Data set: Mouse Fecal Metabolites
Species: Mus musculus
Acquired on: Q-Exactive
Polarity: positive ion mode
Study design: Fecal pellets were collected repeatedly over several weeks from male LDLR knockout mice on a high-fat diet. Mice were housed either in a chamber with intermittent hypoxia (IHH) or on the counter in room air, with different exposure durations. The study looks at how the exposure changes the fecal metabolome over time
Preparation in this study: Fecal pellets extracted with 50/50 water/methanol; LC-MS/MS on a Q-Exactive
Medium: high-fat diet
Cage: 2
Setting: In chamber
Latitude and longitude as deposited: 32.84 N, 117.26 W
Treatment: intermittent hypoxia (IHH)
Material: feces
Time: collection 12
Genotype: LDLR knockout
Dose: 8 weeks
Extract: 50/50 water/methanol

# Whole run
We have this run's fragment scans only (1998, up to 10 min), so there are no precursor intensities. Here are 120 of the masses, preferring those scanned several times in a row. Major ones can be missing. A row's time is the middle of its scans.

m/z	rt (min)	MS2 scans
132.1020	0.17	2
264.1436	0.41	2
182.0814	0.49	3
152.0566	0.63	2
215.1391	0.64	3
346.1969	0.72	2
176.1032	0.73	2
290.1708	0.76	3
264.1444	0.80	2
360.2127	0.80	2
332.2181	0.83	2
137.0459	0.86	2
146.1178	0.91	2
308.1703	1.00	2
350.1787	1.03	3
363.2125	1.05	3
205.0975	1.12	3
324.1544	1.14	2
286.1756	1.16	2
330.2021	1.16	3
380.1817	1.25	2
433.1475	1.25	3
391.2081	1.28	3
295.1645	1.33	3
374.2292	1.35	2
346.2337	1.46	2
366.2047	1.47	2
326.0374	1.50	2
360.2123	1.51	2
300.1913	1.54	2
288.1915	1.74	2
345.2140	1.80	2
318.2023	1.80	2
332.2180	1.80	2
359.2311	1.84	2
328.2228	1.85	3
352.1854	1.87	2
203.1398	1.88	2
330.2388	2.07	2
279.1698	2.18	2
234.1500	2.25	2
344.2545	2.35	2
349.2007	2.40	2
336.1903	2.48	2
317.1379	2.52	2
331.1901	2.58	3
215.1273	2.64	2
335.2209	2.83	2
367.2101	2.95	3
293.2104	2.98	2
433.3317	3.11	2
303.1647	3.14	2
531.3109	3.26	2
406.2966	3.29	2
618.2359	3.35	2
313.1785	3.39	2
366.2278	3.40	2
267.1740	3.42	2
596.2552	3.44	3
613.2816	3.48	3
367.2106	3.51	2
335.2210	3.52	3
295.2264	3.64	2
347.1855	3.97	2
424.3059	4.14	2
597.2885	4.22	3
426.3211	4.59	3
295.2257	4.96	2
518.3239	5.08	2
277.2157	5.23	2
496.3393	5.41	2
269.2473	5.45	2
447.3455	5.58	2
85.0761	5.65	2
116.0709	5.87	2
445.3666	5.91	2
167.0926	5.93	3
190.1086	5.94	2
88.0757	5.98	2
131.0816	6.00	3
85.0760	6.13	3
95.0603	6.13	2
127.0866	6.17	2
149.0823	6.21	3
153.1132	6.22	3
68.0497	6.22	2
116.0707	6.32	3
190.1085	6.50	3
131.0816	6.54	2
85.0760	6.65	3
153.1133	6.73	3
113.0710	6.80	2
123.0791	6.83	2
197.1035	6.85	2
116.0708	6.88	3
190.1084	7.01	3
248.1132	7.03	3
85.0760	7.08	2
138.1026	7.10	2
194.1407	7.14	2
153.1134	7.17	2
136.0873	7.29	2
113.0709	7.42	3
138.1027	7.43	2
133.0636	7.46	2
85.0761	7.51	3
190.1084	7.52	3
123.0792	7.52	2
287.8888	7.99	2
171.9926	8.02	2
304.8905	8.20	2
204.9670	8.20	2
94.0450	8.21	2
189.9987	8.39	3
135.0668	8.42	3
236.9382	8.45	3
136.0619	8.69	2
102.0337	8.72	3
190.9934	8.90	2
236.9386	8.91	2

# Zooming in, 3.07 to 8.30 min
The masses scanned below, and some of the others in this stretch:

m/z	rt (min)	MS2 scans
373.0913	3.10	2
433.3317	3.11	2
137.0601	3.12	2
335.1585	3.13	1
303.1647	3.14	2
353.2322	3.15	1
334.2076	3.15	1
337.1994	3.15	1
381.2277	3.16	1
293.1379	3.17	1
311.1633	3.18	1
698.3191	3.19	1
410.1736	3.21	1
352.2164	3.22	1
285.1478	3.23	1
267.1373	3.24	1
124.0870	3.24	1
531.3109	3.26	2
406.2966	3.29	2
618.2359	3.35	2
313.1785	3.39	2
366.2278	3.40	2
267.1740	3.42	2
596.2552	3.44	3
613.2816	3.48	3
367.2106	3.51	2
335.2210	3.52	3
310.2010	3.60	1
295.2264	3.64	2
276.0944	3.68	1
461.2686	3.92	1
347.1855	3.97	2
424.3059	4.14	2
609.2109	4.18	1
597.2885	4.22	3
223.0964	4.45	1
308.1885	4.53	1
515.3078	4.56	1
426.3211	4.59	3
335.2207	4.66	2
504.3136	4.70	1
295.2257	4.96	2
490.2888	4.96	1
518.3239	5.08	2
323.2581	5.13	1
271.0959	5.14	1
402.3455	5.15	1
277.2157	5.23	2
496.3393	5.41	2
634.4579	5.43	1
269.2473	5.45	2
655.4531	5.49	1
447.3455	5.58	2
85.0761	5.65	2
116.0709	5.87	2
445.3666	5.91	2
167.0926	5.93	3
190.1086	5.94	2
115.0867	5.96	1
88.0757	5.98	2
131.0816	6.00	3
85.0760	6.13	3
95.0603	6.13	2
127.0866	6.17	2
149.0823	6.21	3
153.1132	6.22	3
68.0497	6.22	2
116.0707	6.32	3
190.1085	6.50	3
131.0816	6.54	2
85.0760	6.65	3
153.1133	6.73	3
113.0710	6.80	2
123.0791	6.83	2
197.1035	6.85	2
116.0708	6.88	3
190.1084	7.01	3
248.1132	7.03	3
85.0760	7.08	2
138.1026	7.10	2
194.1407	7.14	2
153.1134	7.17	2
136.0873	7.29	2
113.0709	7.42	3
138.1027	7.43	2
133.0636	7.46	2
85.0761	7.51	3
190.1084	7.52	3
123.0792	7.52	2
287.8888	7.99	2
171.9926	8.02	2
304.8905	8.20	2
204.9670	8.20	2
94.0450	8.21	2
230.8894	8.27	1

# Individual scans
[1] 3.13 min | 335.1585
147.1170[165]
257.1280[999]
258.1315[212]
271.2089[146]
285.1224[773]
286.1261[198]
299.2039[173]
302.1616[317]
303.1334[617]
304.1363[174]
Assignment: Likely formula C17H22N2O5 ([M+H]+, ion C17H23N2O5+). This scan alone may not settle the call. Confidence 0.89.
Assigned peaks:
  147.1170 = C11H15+
  257.1280 = C15H17N2O2+ (C2H6O3 lost)
  285.1224 = C16H17N2O3+
  303.1334 = C16H19N2O4+ (CH4O lost)

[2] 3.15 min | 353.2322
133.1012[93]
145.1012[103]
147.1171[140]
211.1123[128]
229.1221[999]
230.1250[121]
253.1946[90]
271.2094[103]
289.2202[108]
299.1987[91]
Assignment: Likely formula C20H32O5 ([M+H]+, ion C20H33O5+). Much of the strong signal is not assigned to this ion.

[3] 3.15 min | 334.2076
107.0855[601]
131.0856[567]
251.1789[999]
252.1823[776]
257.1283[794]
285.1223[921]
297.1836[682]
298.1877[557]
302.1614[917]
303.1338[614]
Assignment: Best ion formula, uncertain: C20H29O4+. The selected precursor is its M+1 isotope peak. Confidence 0.76.

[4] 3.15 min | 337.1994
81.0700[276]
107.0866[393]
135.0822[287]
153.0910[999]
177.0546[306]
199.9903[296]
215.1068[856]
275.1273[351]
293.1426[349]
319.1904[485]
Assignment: Best ion formula, uncertain: C19H29O5+. This scan alone may not settle the call.

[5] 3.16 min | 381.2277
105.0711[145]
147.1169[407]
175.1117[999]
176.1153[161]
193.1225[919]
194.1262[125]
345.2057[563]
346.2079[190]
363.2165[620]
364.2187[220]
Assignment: Likely formula C21H32O6 ([M+H]+, ion C21H33O6+). Confidence 0.75.
Assigned peaks:
  105.0711 = C8H9+
  147.1169 = C11H15+
  175.1117 = C12H15O+
  193.1225 = C12H17O2+
  345.2057 = C21H29O4+ (2 H2O lost)
  363.2165 = C21H31O5+ (H2O lost)

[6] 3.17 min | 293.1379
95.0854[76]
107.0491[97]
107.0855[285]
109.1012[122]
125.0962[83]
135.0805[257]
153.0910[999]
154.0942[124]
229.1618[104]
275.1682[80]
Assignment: Likely formula C16H20O5 ([M+H]+, ion C16H21O5+). Confidence 0.72.
Assigned peaks:
  95.0854 = C7H11+
  107.0491 = C7H7O+
  107.0855 = C8H11+
  109.1012 = C8H13+
  125.0962 = C8H13O+
  135.0805 = C9H11O+
  153.0910 = C9H13O2+

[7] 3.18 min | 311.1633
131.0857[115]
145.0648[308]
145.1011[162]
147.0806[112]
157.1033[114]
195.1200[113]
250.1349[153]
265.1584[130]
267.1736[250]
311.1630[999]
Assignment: Best ion formula, uncertain: C20H23O3+. This scan alone may not settle the call. Confidence 0.62.
Assigned peaks:
  131.0857 = C10H11+
  145.0648 = C10H9O+
  145.1011 = C11H13+
  147.0806 = C10H11O+
  250.1349 = C18H18O+•
  265.1584 = C19H21O+ (CH2O2 lost)
  267.1736 = C19H23O+ (CO2 lost)
  311.1630 = precursor

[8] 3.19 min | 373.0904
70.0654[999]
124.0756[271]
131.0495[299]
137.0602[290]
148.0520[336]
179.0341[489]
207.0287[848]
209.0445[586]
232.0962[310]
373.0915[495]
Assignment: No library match. No confident formula. Small ions: 70.0654 C4H8N+.

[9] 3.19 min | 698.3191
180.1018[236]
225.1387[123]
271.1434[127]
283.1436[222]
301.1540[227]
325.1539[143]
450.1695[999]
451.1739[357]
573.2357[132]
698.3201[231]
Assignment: Likely formula C35H47N5O8S ([M+H]+, ion C35H48N5O8S+). Confidence 0.85. Likely class: Tetrapyrroles and derivatives.
Assigned peaks:
  180.1018 = C10H14NO2+
  450.1695 = C21H28N3O6S+
  573.2357 = C28H37N4O7S+
  698.3201 = precursor

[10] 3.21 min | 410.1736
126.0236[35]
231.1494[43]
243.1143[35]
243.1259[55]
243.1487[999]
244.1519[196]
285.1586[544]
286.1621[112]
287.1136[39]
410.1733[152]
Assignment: Best ion formula, uncertain: C19H28N3O5S+. Confidence 0.58.
Assigned peaks:
  231.1494 = C14H19N2O+
  243.1487 = C15H19N2O+
  285.1586 = C17H21N2O2+
  410.1733 = precursor

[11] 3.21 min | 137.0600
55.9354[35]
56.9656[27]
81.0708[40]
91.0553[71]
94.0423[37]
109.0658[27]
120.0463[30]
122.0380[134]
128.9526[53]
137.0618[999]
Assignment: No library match. No confident formula. Losses from the precursor: CO to 109.0658, CH2O2 to 91.0553. Small ions: 109.0658 C7H9O+, 91.0553 C7H7+, 81.0708 C6H9+.

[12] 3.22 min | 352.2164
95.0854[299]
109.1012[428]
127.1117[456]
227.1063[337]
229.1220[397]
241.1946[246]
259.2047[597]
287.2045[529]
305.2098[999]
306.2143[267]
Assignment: Best ion formula, uncertain: C16H34NO5S+. This scan alone may not settle the call.

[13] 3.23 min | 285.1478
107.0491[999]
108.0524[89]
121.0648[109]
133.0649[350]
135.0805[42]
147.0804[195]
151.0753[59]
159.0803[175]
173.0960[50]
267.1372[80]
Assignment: [M+H-H2O]+, C18H22O4, C(CO)(Cc1cccc(O)c1)C(CO)Cc1cccc(O)c1, Enterodiol [level 2]. Compound class: Dibenzylbutane lignans.
Assigned peaks:
  107.0491 = C7H7O+
  121.0648 = C8H9O+
  133.0649 = C9H9O+
  135.0805 = C9H11O+
  147.0804 = C10H11O+
  159.0803 = C11H11O+
  173.0960 = C12H13O+
  267.1372 = C18H19O2+ (H2O lost)

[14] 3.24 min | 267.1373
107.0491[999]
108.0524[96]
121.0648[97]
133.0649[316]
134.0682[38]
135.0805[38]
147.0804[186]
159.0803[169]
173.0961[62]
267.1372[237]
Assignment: Elutes with scan 13, and together they fit one molecule, C18H22O4, as [M+H-H2O]+ there and [M+H-2H2O]+ here. That would make the ion C18H19O2+.
Candidates for C18H18O2 [M+H]+, with the chance of each:
  0.08 4b,5,6,10b,11,12-hexahydrochrysene-2,8-diol, Oc1ccc2c(c1)CCC1c3ccc(O)cc3CCC21
  0.05 Oc1ccc2c(c1)CCC1(C2)Cc2ccc(O)cc2C1
  0.04 Oc1ccc2c(c1)CC1(CC2)Cc2ccc(O)cc2C1
  0.83 something else
Assigned peaks:
  107.0491 = C7H7O+
  121.0648 = C8H9O+
  133.0649 = C9H9O+
  147.0804 = C10H11O+
  159.0803 = C11H11O+
  173.0961 = C12H13O+ (C6H6O lost)
  267.1372 = precursor

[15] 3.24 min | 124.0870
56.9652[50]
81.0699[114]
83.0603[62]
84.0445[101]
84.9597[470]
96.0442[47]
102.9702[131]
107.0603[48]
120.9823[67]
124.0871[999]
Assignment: Best ion formula, uncertain: C6H10N3+.

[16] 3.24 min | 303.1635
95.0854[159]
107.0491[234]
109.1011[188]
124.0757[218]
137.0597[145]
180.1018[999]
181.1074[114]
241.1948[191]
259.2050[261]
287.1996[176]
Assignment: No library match. No confident formula. Small ions: 109.1011 C8H13+, 95.0854 C7H11+.

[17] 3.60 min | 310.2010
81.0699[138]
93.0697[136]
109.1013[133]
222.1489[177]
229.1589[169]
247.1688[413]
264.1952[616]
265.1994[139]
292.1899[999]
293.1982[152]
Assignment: The ion is C17H28NO4+. Confidence 0.92.
Assigned peaks:
  81.0699 = C6H9+
  93.0697 = C7H9+
  109.1013 = C8H13+
  222.1489 = C13H20NO2+ (C4H8O2 lost)
  229.1589 = C16H21O+
  247.1688 = C16H23O2+ (CH5NO2 lost)
  264.1952 = C16H26NO2+ (CH2O2 lost)
  292.1899 = C17H26NO3+ (H2O lost)
  293.1982 = C17H27NO3+•

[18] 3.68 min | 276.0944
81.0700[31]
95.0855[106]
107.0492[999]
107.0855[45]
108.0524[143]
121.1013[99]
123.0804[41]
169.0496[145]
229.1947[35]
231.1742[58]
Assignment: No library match. No confident formula. Small ions: 95.0855 C7H11+.

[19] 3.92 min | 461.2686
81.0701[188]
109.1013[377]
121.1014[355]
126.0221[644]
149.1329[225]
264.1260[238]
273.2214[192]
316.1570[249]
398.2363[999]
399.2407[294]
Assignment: The ion is C22H41N2O6S+. This ion alone may not settle the call. Confidence 0.91.
Assigned peaks:
  81.0701 = C6H9+
  109.1013 = C8H13+
  121.1014 = C9H13+
  126.0221 = C2H8NO3S+
  149.1329 = C11H17+
  264.1260 = C11H22NO4S+
  273.2214 = C19H29O+
  316.1570 = C15H26NO4S+
  398.2363 = C21H36NO4S+ (CH5NO2 lost)

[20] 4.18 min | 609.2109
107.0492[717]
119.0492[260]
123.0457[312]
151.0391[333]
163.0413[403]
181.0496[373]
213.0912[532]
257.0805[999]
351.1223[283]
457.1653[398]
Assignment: Likely formula C36H32O9 ([M+H]+, ion C36H33O9+). Confidence 0.92.
Assigned peaks:
  107.0492 = C7H7O+
  119.0492 = C8H7O+
  151.0391 = C8H7O3+
  181.0496 = C9H9O4+
  213.0912 = C14H13O2+
  257.0805 = C15H13O4+
  351.1223 = C21H19O5+
  457.1653 = C28H25O6+

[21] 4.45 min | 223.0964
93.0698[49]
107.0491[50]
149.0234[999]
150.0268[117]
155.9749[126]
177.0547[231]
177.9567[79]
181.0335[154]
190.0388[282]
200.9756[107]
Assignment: Likely formula C12H14O4 ([M+H]+, ion C12H15O4+). Confidence 0.99.
Candidates for C12H14O4 [M+H]+, with the chance of each:
  0.36 Diethyl phthalate, CCOC(=O)c1ccccc1C(=O)OCC
  0.64 something else
Assigned peaks:
  93.0698 = C7H9+
  107.0491 = C7H7O+
  149.0234 = C8H5O3+ (C4H10O lost)
  177.0547 = C10H9O3+ (C2H6O lost)

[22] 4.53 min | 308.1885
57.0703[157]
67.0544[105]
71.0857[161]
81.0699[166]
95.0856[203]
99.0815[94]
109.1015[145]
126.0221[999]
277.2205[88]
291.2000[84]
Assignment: C14H29NO4S, [M+H]+: Tau-C12:0 or an isomer (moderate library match). CCCCCCCCCCCC(=O)NCCS(=O)(=O)O Branching and double-bond position are not determined by this spectrum. Compound class: Lipids and lipid-like molecules / Fatty Acyls.
Assigned peaks:
  57.0703 = C4H9+
  67.0544 = C5H7+
  71.0857 = C5H11+
  81.0699 = C6H9+
  95.0856 = C7H11+
  109.1015 = C8H13+
  126.0221 = C2H8NO3S+

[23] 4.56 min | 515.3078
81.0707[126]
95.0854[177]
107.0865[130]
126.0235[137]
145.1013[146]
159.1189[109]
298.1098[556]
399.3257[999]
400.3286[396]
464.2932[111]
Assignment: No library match. No confident formula. Small ions: 145.1013 C11H13+, 107.0865 C8H11+, 95.0854 C7H11+, 81.0707 C6H9+.

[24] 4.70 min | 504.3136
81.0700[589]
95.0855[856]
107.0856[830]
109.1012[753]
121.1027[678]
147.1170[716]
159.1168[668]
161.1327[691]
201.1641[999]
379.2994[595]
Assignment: The ion is C29H46NO4S+. This ion alone may not settle the call. Confidence 0.92.
Assigned peaks:
  81.0700 = C6H9+
  95.0855 = C7H11+
  107.0856 = C8H11+
  109.1012 = C8H13+
  147.1170 = C11H15+
  159.1168 = C12H15+
  161.1327 = C12H17+
  201.1641 = C15H21+
  379.2994 = C27H39O+

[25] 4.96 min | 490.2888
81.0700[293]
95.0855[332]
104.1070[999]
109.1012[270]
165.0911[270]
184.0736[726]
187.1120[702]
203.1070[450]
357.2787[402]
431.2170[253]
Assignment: A weak lead: LPC 14:0, C22H46NO7P, [M+Na]+. This ion alone may not settle the call. Confidence 0.68.
Assigned peaks:
  81.0700 = C6H9+
  95.0855 = C7H11+
  104.1070 = C5H14NO+
  109.1012 = C8H13+
  165.0911 = C10H13O2+
  187.1120 = C13H15O+
  203.1070 = C13H15O2+
  431.2170 = C19H37NaO7P+ (C3H9N lost)

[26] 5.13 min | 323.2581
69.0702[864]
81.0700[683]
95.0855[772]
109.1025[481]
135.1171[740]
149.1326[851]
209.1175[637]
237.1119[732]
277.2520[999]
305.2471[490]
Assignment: Likely formula C20H34O3 ([M+H]+, ion C20H35O3+). Confidence 0.85. Likely class: Prenol lipids.
Candidates for C20H34O3 [M+H]+, with the chance of each:
  0.13 Imbricatolic Acid, C=C1CCC2C(C)(C(=O)O)CCCC2(C)C1CCC(C)CCO
  0.87 something else
Assigned peaks:
  69.0702 = C5H9+
  81.0700 = C6H9+
  95.0855 = C7H11+
  135.1171 = C10H15+
  149.1326 = C11H17+
  209.1175 = C12H17O3+
  277.2520 = C19H33O+ (CH2O2 lost)
  305.2471 = C20H33O2+ (H2O lost)

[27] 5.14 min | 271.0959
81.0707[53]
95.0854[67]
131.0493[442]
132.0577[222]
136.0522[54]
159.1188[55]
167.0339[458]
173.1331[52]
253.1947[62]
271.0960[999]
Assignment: Likely formula C16H14O4 ([M+H]+, ion C16H15O4+). Confidence 0.96.
Assigned peaks:
  81.0707 = C6H9+
  131.0493 = C9H7O+
  132.0577 = C9H8O+•
  136.0522 = C8H8O2+•
  167.0339 = C8H7O4+
  271.0960 = precursor

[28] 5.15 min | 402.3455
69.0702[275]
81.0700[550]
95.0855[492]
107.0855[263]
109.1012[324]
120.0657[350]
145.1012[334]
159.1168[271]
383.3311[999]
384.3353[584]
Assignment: The ion is C27H45O2+. The selected precursor is its M+1 isotope peak. Confidence 0.98.

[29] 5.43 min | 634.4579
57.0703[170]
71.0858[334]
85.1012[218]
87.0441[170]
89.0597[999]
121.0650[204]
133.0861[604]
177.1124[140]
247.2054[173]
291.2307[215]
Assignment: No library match. No confident formula. Small ions: 89.0597 C4H9O2+, 87.0441 C4H7O2+, 85.1012 C6H13+, 71.0858 C5H11+, 57.0703 C4H9+.

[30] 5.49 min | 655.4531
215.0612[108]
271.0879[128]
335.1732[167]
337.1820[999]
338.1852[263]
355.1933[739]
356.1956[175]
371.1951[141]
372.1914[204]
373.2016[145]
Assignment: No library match. Formula candidates: C35H63N2O9+, score 0.08.

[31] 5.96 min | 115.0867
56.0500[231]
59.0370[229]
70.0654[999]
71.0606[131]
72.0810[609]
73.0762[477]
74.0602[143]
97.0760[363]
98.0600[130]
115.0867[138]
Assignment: Likely formula C5H10N2O ([M+H]+, ion C5H11N2O+). Confidence 0.90.
Assigned peaks:
  56.0500 = C3H6N+ (C2H5NO lost)
  70.0654 = C4H8N+ (CH3NO lost)
  71.0606 = C3H7N2+ (C2H4O lost)
  72.0810 = C4H10N+ (HNCO lost)
  73.0762 = C3H9N2+ (C2H2O lost)
  74.0602 = C3H8NO+ (C2H3N lost)
  97.0760 = C5H9N2+ (H2O lost)
  98.0600 = C5H8NO+ (NH3 lost)
  115.0867 = precursor

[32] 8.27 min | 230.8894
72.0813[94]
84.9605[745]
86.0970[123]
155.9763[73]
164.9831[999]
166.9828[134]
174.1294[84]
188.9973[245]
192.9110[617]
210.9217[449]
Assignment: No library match. No confident formula.

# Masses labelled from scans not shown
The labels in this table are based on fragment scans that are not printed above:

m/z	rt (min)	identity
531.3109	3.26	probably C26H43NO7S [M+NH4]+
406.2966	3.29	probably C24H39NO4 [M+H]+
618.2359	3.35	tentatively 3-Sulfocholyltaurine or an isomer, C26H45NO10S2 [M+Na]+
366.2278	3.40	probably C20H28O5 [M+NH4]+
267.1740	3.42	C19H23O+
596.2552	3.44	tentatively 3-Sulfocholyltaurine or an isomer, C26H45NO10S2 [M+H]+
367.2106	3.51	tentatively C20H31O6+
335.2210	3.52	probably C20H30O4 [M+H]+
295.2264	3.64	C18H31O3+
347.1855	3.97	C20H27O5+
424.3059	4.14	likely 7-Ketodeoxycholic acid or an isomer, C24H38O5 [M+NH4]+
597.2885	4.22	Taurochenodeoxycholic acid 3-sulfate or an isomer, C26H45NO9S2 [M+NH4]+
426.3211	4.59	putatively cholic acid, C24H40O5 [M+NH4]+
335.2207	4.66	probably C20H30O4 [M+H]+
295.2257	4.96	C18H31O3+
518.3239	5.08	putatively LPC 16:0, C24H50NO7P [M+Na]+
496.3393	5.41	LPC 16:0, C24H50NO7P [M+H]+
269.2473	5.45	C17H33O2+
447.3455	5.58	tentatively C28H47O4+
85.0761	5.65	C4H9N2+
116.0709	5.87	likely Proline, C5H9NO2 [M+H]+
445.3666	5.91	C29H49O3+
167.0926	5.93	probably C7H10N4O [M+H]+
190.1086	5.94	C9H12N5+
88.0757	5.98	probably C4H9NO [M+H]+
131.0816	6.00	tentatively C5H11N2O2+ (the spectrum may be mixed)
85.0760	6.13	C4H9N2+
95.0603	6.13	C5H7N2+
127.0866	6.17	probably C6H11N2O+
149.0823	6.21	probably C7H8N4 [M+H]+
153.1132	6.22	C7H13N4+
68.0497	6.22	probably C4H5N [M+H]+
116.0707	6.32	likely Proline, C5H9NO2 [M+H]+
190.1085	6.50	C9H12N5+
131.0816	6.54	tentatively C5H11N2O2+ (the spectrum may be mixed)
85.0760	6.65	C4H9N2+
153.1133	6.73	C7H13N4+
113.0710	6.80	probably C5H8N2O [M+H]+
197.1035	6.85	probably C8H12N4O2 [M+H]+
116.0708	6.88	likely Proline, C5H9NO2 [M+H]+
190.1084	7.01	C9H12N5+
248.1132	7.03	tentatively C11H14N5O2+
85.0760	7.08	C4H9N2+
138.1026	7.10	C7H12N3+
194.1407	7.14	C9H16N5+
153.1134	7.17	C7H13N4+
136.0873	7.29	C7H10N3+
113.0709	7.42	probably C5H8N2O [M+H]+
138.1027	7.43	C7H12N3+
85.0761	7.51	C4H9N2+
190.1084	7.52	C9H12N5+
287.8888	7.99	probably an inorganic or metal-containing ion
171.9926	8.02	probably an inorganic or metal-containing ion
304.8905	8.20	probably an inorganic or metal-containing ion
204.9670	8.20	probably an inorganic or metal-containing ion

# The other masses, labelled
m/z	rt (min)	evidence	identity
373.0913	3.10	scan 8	unknown
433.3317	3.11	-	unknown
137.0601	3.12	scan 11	unknown
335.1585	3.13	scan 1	probably C17H22N2O5 [M+H]+
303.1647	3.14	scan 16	unknown
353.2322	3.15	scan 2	probably C20H32O5 [M+H]+ (the spectrum may be mixed)
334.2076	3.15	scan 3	perhaps an isotope peak of C20H29O4+
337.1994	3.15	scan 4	tentatively C19H29O5+
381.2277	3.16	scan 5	probably C21H32O6 [M+H]+
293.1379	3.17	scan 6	probably C16H20O5 [M+H]+
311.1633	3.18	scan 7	tentatively C20H23O3+
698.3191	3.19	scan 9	probably C35H47N5O8S [M+H]+
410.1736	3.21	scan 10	tentatively C19H28N3O5S+
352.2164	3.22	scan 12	tentatively C16H34NO5S+
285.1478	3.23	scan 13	putatively Enterodiol, C18H22O4 [M+H-H2O]+
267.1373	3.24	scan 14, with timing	probably [M+H-2H2O]+ of the molecule that gives 285.1478 (putatively Enterodiol)
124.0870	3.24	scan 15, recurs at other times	tentatively C6H10N3+ (perhaps background, or a peak's tail)
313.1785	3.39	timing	probably [M+H-2H2O]+ of the molecule that gives 366.2278 (C20H28O5)
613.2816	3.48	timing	probably [M+NH4]+ of the molecule that gives 596.2552 (tentatively 3-Sulfocholyltaurine or an isomer)
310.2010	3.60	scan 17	C17H28NO4+
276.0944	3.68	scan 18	unknown
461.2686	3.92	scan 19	probably C22H41N2O6S+
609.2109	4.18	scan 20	probably C36H32O9 [M+H]+
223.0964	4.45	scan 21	probably C12H14O4 [M+H]+
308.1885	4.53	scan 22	tentatively Tau-C12:0 or an isomer, C14H29NO4S [M+H]+
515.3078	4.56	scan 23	unknown
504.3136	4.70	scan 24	probably C29H46NO4S+
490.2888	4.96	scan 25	tentatively LPC 14:0, C22H46NO7P [M+Na]+
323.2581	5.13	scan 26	probably C20H34O3 [M+H]+
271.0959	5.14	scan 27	probably C16H14O4 [M+H]+
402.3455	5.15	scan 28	perhaps an isotope peak of C27H45O2+
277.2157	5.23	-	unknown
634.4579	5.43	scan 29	unknown
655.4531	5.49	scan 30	unknown
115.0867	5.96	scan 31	probably C5H10N2O [M+H]+
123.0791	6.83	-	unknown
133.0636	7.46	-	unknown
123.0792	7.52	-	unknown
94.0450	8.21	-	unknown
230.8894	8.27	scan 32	unknown

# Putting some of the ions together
- At 3.23 min, 2 masses probably come from one molecule, putatively Enterodiol (C18H22O4): 285.1478 [M+H-H2O]+ and 267.1373 [M+H-2H2O]+.
- At 3.40 min, 2 masses probably come from one molecule, C20H28O5: 366.2278 [M+NH4]+ and 313.1785 [M+H-2H2O]+.
- At 3.44 min, 2 masses probably come from one molecule, tentatively 3-Sulfocholyltaurine or an isomer (C26H45NO10S2): 596.2552 [M+H]+ and 613.2816 [M+NH4]+.